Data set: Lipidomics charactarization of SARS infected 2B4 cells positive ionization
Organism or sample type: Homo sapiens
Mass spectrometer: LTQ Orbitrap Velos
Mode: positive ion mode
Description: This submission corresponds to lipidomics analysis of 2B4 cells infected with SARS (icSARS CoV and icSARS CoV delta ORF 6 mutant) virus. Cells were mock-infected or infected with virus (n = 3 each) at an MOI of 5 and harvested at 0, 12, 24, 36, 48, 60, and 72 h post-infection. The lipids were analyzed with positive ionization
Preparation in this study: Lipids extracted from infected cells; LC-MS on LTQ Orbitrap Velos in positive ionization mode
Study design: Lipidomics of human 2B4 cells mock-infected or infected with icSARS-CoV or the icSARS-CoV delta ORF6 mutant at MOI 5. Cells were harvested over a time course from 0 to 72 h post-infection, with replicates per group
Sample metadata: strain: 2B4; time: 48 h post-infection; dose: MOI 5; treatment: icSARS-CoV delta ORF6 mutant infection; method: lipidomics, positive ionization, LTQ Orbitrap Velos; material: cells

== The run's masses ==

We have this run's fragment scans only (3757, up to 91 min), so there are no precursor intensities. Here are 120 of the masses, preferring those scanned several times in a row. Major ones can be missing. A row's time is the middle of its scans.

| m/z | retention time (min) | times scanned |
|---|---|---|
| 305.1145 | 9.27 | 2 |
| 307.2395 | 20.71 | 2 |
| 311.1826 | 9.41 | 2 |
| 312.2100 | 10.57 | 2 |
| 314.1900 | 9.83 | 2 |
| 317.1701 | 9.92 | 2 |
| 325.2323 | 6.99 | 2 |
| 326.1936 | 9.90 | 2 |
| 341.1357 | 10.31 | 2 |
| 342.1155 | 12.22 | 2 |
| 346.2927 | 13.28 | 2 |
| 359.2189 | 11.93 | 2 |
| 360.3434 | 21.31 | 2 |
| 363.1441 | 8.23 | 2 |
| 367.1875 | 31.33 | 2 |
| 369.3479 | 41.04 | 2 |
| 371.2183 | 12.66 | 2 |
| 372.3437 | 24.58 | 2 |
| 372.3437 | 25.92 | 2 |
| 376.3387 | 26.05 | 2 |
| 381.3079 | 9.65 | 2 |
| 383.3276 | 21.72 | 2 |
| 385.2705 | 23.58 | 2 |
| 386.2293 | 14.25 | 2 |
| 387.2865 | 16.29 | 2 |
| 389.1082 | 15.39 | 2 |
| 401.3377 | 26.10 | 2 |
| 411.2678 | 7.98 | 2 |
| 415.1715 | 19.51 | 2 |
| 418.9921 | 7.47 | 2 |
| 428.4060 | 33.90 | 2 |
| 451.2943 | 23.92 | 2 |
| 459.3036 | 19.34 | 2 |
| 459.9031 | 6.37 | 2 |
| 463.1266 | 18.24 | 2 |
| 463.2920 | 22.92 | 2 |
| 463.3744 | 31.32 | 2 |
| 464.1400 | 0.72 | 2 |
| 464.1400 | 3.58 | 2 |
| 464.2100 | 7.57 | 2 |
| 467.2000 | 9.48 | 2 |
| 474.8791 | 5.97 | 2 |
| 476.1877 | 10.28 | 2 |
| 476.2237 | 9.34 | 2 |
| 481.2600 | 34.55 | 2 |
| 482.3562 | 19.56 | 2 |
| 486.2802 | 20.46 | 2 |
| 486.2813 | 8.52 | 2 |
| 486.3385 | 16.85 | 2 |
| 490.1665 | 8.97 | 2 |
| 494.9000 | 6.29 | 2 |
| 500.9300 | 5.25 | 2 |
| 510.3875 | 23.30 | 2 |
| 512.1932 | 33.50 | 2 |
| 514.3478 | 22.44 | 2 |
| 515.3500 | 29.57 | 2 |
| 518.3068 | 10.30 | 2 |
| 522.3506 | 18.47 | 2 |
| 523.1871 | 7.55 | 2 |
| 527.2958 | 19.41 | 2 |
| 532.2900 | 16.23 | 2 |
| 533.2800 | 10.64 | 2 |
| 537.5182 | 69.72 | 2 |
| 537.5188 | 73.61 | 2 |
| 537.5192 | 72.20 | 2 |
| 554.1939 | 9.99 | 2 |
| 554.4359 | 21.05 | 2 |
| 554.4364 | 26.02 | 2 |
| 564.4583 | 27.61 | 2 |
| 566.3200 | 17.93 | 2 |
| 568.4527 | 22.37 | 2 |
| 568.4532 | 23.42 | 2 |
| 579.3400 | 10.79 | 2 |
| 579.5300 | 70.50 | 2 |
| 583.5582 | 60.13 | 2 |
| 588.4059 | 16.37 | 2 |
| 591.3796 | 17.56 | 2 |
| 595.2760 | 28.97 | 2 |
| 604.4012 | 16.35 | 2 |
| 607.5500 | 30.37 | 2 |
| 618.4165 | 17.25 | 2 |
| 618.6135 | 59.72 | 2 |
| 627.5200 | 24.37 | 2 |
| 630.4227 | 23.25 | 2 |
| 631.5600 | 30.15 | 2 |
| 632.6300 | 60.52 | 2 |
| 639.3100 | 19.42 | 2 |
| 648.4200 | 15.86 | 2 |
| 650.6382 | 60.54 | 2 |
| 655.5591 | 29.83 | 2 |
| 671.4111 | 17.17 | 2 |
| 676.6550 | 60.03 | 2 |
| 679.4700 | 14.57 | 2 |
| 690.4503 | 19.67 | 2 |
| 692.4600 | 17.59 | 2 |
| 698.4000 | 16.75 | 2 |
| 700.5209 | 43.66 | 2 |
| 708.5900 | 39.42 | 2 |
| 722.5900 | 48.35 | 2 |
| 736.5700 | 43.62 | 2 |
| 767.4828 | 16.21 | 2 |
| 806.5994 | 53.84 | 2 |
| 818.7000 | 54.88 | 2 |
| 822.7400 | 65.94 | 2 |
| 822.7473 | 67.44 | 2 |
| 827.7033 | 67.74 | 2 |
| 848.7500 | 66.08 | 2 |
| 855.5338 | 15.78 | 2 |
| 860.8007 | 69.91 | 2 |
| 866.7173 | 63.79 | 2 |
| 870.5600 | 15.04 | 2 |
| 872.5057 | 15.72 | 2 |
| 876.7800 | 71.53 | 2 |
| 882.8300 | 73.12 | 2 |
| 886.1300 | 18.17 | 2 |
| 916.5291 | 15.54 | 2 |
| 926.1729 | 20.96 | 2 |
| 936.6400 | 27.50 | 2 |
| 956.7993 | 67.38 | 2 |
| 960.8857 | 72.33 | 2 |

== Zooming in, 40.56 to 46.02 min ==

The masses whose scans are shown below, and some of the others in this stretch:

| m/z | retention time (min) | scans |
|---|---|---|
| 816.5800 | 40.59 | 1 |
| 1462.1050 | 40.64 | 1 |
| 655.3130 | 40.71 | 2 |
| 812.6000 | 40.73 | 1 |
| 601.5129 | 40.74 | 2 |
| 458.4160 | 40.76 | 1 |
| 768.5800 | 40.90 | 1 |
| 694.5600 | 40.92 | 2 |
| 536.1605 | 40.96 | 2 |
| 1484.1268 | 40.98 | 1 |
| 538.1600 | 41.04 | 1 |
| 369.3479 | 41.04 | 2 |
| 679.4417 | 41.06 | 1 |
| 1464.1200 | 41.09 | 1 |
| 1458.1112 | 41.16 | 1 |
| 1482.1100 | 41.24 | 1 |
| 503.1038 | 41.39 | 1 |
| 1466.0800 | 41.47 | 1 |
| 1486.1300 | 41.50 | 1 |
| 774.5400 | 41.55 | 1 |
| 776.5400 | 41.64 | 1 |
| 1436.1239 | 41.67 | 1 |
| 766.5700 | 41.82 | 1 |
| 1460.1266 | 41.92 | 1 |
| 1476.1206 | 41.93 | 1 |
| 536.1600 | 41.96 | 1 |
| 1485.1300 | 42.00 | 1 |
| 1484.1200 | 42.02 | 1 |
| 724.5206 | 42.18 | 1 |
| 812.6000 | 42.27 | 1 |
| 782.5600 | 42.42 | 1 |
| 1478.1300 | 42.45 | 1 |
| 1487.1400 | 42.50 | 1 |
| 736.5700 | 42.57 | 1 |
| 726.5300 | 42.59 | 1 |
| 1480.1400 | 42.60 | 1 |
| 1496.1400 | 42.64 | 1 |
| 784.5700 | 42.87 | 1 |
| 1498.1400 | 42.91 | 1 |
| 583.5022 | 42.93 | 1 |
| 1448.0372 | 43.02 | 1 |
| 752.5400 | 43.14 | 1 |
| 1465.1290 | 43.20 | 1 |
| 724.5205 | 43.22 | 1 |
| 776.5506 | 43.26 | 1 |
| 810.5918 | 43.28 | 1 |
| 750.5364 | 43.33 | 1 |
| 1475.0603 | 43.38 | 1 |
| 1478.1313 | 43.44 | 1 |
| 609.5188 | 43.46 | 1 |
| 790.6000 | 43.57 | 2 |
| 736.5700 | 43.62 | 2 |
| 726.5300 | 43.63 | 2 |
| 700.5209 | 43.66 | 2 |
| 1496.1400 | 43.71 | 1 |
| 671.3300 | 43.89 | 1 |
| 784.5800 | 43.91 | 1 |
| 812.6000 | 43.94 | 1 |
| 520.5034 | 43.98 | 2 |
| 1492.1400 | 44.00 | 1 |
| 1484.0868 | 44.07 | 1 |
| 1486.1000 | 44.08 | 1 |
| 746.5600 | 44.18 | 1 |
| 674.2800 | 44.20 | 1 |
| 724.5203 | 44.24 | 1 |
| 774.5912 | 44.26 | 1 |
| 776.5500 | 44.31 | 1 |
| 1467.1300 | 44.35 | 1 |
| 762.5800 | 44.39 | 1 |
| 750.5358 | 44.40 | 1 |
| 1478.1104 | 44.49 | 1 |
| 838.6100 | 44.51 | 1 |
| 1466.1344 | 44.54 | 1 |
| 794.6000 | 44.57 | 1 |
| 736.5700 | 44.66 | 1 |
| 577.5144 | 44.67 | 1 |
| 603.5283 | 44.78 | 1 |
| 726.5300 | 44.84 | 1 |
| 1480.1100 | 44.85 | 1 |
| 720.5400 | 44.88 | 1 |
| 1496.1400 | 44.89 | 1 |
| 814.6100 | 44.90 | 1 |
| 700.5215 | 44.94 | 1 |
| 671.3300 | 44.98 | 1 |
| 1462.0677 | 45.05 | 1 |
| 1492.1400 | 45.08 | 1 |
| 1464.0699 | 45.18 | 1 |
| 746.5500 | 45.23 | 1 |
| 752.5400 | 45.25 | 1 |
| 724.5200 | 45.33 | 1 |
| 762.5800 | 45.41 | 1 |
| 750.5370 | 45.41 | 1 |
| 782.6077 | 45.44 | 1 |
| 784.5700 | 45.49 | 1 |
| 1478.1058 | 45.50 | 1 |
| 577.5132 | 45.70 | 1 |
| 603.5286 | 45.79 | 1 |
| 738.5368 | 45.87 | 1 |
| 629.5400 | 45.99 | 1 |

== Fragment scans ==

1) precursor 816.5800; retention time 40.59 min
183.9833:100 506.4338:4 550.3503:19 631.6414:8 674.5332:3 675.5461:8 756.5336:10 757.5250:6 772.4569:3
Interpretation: The ion is C46H84NNaO7P+. Another ion of the same compound would help confirm this. Much of the strong signal is not assigned to this ion.

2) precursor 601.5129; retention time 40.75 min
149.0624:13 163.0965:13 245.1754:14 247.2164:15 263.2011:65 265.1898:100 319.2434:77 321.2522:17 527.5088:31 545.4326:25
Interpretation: Best ion formula, uncertain: C39H69O4+. A better scan would help confirm this.

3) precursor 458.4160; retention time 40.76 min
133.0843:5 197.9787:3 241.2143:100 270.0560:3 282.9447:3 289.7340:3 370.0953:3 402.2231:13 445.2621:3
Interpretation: Best ion formula, uncertain: C27H56NO4+. Likely class: Fatty Acyls.
Peak assignments:
m/z 241.2143 C15H29O2+

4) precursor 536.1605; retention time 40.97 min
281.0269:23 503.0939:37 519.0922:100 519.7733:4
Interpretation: Likely siloxane background ion. A better scan would help confirm this.

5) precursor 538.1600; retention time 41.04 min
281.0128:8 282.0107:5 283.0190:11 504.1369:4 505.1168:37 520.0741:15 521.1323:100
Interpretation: Precursor loses NH3 to 521.1323. Ranked ion formulas (unconfirmed): C27H28N3O7S+, score 0.35.

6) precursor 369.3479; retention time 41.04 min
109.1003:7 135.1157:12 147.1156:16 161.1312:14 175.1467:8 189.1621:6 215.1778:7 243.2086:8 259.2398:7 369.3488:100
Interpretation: Tentatively Cholesterol, CC(C)CCCC(C)C1CCC2C3CC=C4CC(O)CCC4(C)C3CCC12C or a related isomer (C27H46O, [M+H-H2O]+). Likely class: Steroids and steroid derivatives.
Ranked candidates for C27H46O [M+H-H2O]+:
Cholesterol, CC(C)CCCC(C)C1CCC2C3CC=C4CC(O)CCC4(C)C3CCC12C (0.31)
something else (0.69)
Peak assignments:
m/z 369.3488 C27H45+ precursor
m/z 259.2398 C19H31+
m/z 243.2086 C18H27+
m/z 215.1778 C16H23+
m/z 189.1621 C14H21+
m/z 175.1467 C13H19+
m/z 161.1312 C12H17+
m/z 147.1156 C11H15+
m/z 135.1157 C10H15+
m/z 109.1003 C8H13+

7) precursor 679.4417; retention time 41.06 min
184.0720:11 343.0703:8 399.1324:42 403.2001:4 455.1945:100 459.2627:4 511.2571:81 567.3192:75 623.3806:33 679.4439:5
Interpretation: Likely formula C42H63O5P ([M+H]+, ion C42H64O5P+). Likely class: Organic phosphoric acids and derivatives.
Peak assignments:
m/z 679.4439 C42H64O5P+ precursor
m/z 623.3806 C38H56O5P+ (C4H8 lost)
m/z 567.3192 C34H48O5P+
m/z 511.2571 C30H40O5P+
m/z 459.2627 C27H40O4P+
m/z 455.1945 C26H32O5P+
m/z 399.1324 C22H24O5P+
m/z 343.0703 C18H16O5P+

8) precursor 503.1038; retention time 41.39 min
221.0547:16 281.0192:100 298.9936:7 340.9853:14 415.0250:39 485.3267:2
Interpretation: Likely siloxane background ion. A better scan would help confirm this.

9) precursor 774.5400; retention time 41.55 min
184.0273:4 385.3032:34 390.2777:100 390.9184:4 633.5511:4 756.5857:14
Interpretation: Best ion formula, uncertain: C45H77NO7P+. A better scan would help confirm this.
Peak assignments:
m/z 390.2777 C27H36NO+

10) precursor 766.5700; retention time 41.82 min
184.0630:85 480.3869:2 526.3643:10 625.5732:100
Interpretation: Best ion formula, uncertain: C44H81NO7P+. A better scan would help confirm this.

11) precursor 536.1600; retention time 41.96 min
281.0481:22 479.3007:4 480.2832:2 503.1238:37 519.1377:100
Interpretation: Likely siloxane background ion. A better scan would help confirm this.

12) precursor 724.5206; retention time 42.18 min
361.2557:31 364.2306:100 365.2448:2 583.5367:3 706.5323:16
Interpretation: Best ion formula, uncertain: C41H75NO7P+. A better scan would help confirm this.

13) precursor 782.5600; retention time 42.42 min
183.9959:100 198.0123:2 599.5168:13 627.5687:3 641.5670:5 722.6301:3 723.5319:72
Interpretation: Likely the lipid PC 34:1 (C42H82NO8P, [M+Na]+). A better scan would help confirm this.
Peak assignments:
m/z 183.9959 CH8NNaO6P+

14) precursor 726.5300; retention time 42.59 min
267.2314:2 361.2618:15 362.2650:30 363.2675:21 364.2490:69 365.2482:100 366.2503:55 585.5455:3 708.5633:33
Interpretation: Best ion formula, uncertain: C41H75NO7P+. The selected precursor is its M+2 isotope peak.

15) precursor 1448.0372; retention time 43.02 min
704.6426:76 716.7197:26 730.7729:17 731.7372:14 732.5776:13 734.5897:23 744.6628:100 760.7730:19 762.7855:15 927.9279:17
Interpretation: The ion is C82H149N2O14P2+. Another ion of the same compound would help confirm this. Much of the strong signal is not assigned to this ion.

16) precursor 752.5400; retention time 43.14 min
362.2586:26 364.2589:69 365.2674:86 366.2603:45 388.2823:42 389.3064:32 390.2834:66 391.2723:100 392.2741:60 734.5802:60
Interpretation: Best ion formula, uncertain: C43H77NO7P+. The selected precursor is its M+2 isotope peak.

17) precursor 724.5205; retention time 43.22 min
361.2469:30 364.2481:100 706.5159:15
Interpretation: Best ion formula, uncertain: C41H75NO7P+.
Peak assignments:
m/z 361.2469 C19H38O4P+

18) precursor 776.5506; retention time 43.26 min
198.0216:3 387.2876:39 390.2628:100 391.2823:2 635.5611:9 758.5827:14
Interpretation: Best ion formula, uncertain: C45H79NO7P+. A better scan would help confirm this.

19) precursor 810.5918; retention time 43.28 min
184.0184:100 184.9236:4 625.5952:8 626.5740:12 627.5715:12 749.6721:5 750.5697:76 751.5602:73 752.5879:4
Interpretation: Best ion formula, uncertain: C46H85NO8P+. Much of the strong signal is not assigned to this ion.

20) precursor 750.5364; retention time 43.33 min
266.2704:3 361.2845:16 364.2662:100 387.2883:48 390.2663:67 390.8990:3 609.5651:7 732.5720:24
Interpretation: The ion is C43H77NO7P+. Likely class: Glycerophospholipids.

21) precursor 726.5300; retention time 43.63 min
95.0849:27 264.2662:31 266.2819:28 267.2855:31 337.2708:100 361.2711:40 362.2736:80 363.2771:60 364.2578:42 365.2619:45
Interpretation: By mass alone: 95.0849 C7H11+.

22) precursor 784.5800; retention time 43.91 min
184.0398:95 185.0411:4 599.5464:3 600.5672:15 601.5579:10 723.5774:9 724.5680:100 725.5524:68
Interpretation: Best ion formula, uncertain: C44H83NO8P+.

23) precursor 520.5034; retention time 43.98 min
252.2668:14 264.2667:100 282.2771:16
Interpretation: [M+H-H2O]+ of Cer 18:1;O2/16:0, C34H67NO3 (rule-based lipid annotation). Double-bond positions are not determined.
Peak assignments:
m/z 282.2771 C18H36NO+
m/z 264.2667 C18H34N+
m/z 252.2668 C17H34N+

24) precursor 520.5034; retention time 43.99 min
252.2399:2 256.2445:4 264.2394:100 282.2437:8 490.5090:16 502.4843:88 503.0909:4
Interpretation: The ion is C34H66NO2+. A better scan would help confirm this. Much of the strong signal is not assigned to this ion.

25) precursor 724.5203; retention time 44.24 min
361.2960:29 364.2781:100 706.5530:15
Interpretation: Best ion formula, uncertain: C41H75NO7P+. A better scan would help confirm this.

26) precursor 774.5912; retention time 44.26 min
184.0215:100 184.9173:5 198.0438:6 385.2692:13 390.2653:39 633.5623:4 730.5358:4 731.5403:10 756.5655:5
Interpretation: Best ion formula, uncertain: C43H85NO8P+. A better scan would help confirm this.

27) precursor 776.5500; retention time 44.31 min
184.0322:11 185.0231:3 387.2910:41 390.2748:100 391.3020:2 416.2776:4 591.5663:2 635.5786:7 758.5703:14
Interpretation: Best ion formula, uncertain: C45H79NO7P+. A better scan would help confirm this.
Peak assignments:
m/z 416.2776 C25H38NO4+

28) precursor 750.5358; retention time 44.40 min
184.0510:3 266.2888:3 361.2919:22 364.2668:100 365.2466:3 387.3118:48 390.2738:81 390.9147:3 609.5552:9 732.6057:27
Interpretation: Best ion formula, uncertain: C43H77NO7P+. A better scan would help confirm this.

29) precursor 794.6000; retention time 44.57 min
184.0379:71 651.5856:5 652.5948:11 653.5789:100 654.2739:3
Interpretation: Best ion formula, uncertain: C46H85NO7P+.
Peak assignments:
m/z 653.5789 C44H77O3+
m/z 184.0379 C11H6NO2+

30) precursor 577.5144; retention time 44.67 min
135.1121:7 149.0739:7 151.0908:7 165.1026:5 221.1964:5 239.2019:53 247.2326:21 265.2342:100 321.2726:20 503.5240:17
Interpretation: The ion is C37H69O4+. A better scan would help confirm this.

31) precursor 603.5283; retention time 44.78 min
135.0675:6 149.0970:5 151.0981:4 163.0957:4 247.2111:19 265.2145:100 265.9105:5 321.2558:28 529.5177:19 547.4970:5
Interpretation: Best ion formula, uncertain: C39H71O4+. A better scan would help confirm this.
Peak assignments:
m/z 321.2558 C24H33+
m/z 265.2145 C17H29O2+

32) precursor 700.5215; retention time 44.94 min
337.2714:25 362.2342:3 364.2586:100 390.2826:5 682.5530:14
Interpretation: Best ion formula, uncertain: C39H75NO7P+. Likely class: Glycerophospholipids.
Peak assignments:
m/z 364.2586 C18H39NO4P+
m/z 337.2714 C21H37O3+

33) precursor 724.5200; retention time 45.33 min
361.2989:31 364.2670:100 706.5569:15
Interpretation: Best ion formula, uncertain: C41H75NO7P+. A better scan would help confirm this.

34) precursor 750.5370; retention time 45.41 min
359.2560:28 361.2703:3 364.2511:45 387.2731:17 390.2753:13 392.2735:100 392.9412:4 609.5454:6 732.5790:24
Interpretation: Best ion formula, uncertain: C43H77NO7P+.

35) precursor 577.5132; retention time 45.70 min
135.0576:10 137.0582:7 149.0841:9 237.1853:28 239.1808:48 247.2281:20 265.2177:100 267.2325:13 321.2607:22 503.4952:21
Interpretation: Best ion formula, uncertain: C37H69O4+. A better scan would help confirm this.

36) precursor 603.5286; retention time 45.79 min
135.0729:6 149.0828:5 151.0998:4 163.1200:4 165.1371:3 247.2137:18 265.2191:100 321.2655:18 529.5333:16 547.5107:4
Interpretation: Best ion formula, uncertain: C39H71O4+. A better scan would help confirm this.

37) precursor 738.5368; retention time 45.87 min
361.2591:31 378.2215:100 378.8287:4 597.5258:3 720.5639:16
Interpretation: The ion is C42H77NO7P+. A better scan would help confirm this.

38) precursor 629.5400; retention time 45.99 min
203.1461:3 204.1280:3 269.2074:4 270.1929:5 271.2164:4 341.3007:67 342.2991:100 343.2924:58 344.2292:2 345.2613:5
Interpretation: Ranked ion formulas (unconfirmed): C36H73N2O6+, score 0.31.

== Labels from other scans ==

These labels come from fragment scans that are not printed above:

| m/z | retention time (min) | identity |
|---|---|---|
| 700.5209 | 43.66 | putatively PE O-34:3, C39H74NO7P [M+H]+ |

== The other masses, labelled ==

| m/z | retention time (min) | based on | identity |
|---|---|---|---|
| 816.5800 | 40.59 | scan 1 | probably C46H84NNaO7P+ (the spectrum may be mixed) |
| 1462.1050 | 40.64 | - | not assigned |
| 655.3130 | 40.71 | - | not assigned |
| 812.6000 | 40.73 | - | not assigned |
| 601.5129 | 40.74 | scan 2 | tentatively C39H69O4+ |
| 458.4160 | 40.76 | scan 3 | tentatively C27H56NO4+ |
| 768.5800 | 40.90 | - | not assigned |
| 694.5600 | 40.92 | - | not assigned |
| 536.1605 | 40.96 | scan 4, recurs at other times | probably a siloxane background ion (perhaps background, or a peak's tail) |
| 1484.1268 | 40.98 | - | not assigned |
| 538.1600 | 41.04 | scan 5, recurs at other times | not assigned (perhaps background, or a peak's tail) |
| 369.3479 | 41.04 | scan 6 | tentatively Cholesterol or an isomer, C27H46O [M+H-H2O]+ |
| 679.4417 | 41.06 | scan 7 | probably C42H63O5P [M+H]+ |
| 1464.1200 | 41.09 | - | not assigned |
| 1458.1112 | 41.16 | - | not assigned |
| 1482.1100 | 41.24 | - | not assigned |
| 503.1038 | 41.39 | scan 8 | probably a siloxane background ion |
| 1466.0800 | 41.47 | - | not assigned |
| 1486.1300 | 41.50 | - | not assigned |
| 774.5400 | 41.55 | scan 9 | tentatively C45H77NO7P+ |
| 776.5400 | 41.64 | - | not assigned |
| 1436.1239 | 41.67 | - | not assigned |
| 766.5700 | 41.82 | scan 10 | tentatively C44H81NO7P+ |
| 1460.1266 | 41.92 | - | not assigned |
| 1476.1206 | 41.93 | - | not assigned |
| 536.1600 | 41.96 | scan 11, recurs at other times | probably a siloxane background ion (perhaps background, or a peak's tail) |
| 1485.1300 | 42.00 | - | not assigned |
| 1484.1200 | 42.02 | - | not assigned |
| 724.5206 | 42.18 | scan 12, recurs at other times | tentatively C41H75NO7P+ (perhaps background, or a peak's tail) |
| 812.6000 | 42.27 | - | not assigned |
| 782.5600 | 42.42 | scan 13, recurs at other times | likely PC 34:1, C42H82NO8P [M+Na]+ (perhaps background, or a peak's tail) |
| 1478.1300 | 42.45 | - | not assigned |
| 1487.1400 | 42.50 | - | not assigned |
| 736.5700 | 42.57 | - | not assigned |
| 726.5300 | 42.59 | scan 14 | perhaps an isotope peak of C41H75NO7P+ |
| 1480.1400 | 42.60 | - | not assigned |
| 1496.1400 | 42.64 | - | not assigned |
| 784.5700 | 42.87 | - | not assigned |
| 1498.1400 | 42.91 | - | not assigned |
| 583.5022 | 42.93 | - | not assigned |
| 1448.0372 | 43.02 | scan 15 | probably C82H149N2O14P2+ (the spectrum may be mixed) |
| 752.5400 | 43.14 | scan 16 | perhaps an isotope peak of C43H77NO7P+ |
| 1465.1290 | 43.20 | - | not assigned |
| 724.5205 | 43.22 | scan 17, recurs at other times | tentatively C41H75NO7P+ (perhaps background, or a peak's tail) |
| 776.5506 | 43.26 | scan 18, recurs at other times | tentatively C45H79NO7P+ (perhaps background, or a peak's tail) |
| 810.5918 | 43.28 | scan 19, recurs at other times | tentatively C46H85NO8P+ (the spectrum may be mixed) (perhaps background, or a peak's tail) |
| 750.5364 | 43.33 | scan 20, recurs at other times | C43H77NO7P+ (perhaps background, or a peak's tail) |
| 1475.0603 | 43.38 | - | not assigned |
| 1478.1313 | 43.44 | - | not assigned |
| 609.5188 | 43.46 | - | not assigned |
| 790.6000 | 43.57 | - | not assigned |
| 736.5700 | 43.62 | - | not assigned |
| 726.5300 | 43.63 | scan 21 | not assigned |
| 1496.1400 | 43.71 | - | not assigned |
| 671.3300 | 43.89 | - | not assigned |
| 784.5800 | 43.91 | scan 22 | tentatively C44H83NO8P+ |
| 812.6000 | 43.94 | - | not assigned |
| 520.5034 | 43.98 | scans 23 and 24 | Cer 18:1;O2/16:0, C34H67NO3 [M+H-H2O]+ |
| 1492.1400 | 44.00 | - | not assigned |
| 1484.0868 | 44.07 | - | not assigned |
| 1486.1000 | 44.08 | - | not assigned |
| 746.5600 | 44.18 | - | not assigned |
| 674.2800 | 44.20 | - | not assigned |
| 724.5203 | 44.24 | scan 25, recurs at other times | tentatively C41H75NO7P+ (perhaps background, or a peak's tail) |
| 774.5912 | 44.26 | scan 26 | tentatively C43H85NO8P+ |
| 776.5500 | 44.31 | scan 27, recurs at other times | tentatively C45H79NO7P+ (perhaps background, or a peak's tail) |
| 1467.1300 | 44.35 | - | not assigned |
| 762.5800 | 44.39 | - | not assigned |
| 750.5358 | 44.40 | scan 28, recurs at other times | tentatively C43H77NO7P+ (perhaps background, or a peak's tail) |
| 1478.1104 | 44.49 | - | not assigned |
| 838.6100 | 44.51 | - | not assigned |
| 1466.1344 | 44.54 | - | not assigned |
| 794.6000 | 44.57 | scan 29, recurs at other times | tentatively C46H85NO7P+ (perhaps background, or a peak's tail) |
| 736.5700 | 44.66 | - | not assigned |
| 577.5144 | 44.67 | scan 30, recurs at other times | probably C37H69O4+ (perhaps background, or a peak's tail) |
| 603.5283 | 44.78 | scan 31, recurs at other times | tentatively C39H71O4+ (perhaps background, or a peak's tail) |
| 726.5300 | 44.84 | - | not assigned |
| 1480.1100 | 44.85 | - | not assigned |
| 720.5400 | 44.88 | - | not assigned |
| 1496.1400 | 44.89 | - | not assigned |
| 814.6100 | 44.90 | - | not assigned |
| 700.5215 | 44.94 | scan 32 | tentatively C39H75NO7P+ |
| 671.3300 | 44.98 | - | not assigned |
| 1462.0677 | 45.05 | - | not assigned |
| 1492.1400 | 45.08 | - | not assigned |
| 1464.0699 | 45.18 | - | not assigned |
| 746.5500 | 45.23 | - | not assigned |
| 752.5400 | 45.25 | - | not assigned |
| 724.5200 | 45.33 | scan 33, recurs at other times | tentatively C41H75NO7P+ (perhaps background, or a peak's tail) |
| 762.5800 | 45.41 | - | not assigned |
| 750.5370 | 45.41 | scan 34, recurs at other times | tentatively C43H77NO7P+ (perhaps background, or a peak's tail) |
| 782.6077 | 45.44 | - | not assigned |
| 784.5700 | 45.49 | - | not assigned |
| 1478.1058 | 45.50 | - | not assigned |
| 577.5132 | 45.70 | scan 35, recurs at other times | tentatively C37H69O4+ (perhaps background, or a peak's tail) |
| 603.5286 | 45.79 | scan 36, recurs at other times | tentatively C39H71O4+ (perhaps background, or a peak's tail) |
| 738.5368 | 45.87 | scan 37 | probably C42H77NO7P+ |
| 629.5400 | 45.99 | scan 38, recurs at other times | not assigned (perhaps background, or a peak's tail) |